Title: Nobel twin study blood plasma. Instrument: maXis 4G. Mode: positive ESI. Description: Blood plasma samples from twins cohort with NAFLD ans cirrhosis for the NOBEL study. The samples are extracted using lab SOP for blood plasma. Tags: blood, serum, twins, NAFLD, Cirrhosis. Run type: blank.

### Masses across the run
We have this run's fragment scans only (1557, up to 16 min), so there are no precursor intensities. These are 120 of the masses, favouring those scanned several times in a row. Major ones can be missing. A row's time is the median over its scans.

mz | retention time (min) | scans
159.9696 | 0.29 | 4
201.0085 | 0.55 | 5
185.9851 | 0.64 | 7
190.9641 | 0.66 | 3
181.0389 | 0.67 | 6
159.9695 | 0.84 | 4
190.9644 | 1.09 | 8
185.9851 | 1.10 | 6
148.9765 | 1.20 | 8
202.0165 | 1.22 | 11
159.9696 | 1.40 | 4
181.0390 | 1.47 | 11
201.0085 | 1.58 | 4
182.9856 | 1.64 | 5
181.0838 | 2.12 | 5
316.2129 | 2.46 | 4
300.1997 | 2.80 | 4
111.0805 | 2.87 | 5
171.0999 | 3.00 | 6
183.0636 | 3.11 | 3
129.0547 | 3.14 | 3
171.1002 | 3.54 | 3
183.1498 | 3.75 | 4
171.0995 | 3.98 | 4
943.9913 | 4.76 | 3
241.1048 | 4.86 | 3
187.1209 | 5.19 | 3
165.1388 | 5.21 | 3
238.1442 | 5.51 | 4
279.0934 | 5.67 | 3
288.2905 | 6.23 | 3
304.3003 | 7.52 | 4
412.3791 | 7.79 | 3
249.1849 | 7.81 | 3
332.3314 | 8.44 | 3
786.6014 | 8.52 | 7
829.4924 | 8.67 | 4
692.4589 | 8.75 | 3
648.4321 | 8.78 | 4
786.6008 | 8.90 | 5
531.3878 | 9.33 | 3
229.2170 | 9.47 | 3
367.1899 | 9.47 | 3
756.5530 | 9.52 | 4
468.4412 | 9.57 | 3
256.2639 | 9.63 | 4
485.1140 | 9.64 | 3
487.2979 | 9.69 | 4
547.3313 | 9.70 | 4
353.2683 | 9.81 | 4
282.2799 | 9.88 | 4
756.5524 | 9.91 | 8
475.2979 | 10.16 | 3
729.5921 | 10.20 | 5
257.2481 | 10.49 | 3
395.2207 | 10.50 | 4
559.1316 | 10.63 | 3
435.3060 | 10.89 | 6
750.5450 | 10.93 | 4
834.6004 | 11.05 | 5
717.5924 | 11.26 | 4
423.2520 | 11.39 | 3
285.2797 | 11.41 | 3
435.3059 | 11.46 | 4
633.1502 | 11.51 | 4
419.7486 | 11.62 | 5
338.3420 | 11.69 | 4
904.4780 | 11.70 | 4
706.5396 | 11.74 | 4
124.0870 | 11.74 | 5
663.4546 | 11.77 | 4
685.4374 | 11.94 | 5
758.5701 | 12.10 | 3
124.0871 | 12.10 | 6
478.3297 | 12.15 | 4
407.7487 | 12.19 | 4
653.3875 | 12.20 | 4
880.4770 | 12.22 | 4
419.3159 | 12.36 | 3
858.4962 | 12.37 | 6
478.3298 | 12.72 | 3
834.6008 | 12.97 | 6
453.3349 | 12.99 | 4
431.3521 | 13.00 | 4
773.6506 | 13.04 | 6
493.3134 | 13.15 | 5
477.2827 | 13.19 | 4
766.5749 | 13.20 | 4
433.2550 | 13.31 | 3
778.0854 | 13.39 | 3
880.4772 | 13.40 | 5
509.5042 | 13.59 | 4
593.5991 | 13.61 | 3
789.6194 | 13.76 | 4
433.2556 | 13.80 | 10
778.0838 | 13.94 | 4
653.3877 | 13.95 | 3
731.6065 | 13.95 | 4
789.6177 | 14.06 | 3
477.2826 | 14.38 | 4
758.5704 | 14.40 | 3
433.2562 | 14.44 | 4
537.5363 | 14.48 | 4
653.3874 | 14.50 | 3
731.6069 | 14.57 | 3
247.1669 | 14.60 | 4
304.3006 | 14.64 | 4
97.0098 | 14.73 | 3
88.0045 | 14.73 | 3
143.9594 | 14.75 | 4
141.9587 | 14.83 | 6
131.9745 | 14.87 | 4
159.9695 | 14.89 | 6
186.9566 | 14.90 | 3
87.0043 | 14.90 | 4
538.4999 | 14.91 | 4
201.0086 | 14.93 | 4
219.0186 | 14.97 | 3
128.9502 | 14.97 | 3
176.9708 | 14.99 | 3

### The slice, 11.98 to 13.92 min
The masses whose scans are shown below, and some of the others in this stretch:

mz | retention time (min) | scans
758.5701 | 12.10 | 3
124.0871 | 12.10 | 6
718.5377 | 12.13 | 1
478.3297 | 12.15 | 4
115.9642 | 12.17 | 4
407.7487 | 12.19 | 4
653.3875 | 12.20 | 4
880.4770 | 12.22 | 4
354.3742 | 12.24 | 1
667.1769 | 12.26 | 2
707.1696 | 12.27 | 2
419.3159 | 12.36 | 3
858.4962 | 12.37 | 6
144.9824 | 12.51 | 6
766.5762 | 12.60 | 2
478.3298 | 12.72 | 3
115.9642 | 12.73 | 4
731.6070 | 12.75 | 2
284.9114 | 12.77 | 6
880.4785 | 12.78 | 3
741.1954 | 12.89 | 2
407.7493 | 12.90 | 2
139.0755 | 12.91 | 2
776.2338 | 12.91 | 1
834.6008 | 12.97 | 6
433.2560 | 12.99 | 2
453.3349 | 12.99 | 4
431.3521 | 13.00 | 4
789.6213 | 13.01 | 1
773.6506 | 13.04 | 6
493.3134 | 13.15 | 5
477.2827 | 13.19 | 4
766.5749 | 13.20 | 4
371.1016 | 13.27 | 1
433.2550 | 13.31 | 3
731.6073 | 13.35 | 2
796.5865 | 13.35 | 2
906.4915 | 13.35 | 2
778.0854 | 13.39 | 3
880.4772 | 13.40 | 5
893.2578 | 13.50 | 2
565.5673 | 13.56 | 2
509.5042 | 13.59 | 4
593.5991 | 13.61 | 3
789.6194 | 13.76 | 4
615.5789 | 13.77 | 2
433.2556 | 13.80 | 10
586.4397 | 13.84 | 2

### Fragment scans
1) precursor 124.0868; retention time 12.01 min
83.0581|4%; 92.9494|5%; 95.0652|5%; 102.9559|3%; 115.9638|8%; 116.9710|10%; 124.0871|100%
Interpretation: Ion formula C6H10N3+; adduct and structure open. This scan alone may not settle the call.

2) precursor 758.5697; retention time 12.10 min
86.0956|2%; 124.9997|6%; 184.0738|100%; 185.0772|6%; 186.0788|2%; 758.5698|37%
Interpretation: PC 34:2, C42H80NO8P, [M+H]+; phosphatidylcholine by its class-specific fragments.
Annotated peaks: m/z 124.9997 C2H6O4P+; m/z 184.0738 C5H15NO4P+; m/z 758.5698 C42H81NO8P+ (precursor)

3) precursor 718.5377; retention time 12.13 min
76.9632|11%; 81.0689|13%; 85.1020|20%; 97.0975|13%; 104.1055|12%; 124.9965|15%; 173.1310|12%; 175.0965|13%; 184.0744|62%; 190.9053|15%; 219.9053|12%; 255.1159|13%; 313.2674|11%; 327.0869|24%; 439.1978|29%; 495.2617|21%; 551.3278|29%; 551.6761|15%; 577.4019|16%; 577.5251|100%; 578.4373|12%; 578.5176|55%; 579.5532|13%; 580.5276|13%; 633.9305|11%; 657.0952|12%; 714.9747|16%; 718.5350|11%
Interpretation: Ion formula C39H77NO8P+; adduct and structure open.

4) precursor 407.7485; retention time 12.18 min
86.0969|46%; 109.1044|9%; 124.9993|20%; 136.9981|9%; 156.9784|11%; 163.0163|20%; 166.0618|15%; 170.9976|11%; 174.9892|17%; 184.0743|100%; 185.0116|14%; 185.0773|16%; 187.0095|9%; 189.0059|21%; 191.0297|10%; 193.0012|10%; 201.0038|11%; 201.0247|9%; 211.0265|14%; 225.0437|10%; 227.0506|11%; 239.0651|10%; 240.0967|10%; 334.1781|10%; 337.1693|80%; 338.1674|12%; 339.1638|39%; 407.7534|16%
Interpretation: No annotation.

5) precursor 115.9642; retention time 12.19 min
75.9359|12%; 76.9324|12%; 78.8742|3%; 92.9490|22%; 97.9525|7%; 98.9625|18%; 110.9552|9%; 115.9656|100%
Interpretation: Reads as inorganic or metal-containing ion.

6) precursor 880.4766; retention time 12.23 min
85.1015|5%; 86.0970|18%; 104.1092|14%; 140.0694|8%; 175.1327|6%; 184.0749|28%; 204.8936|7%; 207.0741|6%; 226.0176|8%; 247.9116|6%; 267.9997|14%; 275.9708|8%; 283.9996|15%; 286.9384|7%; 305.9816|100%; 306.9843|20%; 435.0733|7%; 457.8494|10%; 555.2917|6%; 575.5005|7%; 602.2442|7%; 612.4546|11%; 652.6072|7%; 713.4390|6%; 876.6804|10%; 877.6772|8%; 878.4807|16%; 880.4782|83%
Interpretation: Unassigned.

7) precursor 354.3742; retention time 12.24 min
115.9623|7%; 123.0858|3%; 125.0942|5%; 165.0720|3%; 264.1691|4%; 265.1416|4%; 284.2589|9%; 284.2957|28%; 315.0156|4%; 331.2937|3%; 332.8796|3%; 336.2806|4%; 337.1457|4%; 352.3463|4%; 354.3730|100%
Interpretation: Ion formula C23H48NO+; adduct and structure open. This scan alone may not settle the call.

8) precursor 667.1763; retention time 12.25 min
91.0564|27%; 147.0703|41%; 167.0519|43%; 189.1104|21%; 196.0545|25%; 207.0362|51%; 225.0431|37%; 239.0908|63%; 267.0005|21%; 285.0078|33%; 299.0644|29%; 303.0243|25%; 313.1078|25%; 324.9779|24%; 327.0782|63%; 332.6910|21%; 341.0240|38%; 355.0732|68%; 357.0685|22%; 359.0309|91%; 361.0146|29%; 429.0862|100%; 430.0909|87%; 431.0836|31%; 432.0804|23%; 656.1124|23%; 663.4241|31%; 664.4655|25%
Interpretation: Reads as siloxane background ion. This scan alone may not settle the call.

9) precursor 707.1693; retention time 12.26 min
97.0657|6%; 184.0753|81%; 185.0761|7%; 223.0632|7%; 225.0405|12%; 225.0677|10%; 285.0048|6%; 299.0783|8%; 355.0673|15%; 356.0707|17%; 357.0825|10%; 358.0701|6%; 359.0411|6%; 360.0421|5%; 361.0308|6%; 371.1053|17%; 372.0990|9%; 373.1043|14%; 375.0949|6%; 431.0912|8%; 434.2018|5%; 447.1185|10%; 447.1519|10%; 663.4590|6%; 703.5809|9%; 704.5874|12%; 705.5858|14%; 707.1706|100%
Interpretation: No confident match or formula.

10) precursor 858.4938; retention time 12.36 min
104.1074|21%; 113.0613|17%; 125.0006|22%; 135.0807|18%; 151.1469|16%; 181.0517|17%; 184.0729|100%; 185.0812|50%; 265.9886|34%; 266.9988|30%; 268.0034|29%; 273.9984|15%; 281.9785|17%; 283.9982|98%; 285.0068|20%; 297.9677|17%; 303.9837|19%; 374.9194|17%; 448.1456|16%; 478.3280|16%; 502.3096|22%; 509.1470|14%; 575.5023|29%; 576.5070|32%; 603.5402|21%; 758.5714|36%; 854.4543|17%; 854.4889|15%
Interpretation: No confident match or formula.

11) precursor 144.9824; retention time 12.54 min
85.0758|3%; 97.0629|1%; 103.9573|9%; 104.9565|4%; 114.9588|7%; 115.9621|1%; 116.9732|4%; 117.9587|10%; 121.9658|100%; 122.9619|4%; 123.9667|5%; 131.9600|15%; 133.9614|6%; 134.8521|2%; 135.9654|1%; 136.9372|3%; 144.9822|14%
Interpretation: Reads as inorganic or metal-containing ion.

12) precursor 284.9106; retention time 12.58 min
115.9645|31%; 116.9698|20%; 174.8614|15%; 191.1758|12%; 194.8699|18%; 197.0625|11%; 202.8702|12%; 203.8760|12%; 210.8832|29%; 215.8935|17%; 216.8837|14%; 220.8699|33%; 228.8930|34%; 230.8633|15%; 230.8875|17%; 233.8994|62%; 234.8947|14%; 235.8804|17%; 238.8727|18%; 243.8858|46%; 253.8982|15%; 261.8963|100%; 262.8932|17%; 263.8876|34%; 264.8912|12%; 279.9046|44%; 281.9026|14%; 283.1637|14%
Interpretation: Reads as inorganic or metal-containing ion.

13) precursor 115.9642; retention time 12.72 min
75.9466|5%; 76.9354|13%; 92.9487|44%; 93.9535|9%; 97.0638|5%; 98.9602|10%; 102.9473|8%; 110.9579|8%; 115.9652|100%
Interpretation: Reads as inorganic or metal-containing ion.

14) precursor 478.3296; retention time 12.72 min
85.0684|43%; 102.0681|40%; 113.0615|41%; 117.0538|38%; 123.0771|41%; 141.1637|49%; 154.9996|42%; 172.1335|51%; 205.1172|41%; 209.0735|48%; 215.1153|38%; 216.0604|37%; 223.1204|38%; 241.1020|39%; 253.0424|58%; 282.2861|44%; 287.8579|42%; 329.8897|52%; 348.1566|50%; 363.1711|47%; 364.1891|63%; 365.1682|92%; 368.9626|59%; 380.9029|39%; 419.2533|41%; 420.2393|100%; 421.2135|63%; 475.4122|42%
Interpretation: Ion formula probably C24H49NO6P+. This scan alone may not settle the call.

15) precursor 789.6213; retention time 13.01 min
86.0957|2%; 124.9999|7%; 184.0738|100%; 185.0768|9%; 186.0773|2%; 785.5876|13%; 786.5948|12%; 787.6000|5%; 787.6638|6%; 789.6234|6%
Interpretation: A weak lead: PC 36:1, C44H86NO8P, [M+H]+. The selected precursor is its M+1 isotope peak.

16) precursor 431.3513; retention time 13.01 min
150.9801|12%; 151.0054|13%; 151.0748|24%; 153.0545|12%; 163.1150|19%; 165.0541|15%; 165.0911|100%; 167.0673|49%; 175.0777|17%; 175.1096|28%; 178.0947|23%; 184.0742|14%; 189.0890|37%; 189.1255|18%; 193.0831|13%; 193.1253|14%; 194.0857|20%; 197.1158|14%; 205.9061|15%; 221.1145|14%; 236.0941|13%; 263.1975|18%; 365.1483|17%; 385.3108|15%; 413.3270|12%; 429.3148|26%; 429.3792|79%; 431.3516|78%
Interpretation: Ion formula probably C28H47O3+. Some main peaks are unassigned, so the spectrum may be mixed.

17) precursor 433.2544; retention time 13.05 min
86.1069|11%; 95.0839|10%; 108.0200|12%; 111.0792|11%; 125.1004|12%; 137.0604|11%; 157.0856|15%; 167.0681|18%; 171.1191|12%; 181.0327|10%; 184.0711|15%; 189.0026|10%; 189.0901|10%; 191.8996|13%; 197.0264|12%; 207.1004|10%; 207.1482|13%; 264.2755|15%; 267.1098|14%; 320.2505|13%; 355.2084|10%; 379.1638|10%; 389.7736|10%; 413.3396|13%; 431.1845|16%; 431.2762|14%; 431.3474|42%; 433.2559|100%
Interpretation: Mass differences fit C6H6 to 355.2084.

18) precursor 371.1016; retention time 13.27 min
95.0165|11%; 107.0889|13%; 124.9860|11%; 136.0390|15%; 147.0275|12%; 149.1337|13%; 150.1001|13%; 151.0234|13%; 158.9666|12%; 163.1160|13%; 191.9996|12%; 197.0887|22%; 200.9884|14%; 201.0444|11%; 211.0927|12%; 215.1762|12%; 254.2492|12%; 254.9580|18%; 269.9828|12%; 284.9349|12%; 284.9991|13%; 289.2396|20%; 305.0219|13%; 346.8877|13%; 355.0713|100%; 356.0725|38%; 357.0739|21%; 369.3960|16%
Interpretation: Reads as siloxane background ion. This scan alone may not settle the call.

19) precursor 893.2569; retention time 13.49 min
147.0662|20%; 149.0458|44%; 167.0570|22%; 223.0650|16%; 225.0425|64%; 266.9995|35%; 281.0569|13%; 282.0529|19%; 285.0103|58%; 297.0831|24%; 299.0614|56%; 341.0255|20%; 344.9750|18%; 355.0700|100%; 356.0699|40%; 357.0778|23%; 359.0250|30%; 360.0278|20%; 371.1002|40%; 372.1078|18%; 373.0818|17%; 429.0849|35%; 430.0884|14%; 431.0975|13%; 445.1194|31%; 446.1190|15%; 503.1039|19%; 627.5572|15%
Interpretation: Reads as siloxane background ion. This scan alone may not settle the call.

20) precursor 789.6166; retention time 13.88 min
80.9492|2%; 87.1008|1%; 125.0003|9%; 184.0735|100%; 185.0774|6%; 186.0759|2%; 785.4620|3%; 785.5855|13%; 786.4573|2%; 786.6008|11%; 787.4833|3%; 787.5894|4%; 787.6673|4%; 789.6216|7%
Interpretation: Ion formula probably C43H86N2O8P+. This ion alone may not settle the call.
Annotated peaks: m/z 125.0003 C2H6O4P+; m/z 184.0735 C5H15NO4P+

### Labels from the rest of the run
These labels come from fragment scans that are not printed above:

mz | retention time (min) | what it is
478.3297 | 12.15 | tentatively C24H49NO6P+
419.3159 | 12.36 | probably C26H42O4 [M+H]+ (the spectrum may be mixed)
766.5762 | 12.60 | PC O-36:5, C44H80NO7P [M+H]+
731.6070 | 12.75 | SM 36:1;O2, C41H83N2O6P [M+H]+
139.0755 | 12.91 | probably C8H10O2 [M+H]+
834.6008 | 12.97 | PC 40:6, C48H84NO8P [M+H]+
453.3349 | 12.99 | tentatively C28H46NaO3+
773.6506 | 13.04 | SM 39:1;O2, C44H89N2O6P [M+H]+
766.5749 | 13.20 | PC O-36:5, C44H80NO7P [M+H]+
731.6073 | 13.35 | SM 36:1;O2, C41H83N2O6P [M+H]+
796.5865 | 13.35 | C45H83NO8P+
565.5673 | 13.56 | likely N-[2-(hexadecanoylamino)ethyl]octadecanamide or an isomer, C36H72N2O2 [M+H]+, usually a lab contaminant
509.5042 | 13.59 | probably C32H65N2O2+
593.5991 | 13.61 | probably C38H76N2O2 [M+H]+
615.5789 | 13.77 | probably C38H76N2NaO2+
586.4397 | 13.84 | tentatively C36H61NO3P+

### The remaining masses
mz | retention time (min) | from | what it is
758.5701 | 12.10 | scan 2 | PC 34:2, C42H80NO8P [M+H]+
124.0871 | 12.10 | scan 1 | probably C6H10N3+
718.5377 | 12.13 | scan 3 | probably C39H77NO8P+
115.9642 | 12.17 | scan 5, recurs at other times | probably an inorganic or metal-containing ion (perhaps background, or a peak's tail)
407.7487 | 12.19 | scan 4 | unknown
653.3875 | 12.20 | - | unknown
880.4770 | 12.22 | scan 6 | unknown
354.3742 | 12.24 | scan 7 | probably C23H48NO+
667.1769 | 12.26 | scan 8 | probably a siloxane background ion
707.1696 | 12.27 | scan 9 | unknown
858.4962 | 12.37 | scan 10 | unknown
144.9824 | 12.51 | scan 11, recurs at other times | probably an inorganic or metal-containing ion (perhaps background, or a peak's tail)
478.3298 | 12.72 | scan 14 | tentatively C24H49NO6P+
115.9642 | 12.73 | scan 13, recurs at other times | probably an inorganic or metal-containing ion (perhaps background, or a peak's tail)
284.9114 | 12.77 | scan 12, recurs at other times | probably an inorganic or metal-containing ion (perhaps background, or a peak's tail)
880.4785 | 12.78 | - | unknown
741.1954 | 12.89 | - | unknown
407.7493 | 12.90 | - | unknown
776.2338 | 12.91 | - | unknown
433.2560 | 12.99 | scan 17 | unknown
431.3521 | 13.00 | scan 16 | tentatively C28H47O3+ (the spectrum may be mixed)
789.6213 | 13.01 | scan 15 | perhaps an isotope peak of C44H87NO8P+
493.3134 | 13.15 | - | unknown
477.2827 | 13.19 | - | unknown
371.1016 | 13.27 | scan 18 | probably a siloxane background ion
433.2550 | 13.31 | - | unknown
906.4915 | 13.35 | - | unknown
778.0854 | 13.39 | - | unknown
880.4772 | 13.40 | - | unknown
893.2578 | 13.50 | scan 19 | probably a siloxane background ion
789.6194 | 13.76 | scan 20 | tentatively C43H86N2O8P+
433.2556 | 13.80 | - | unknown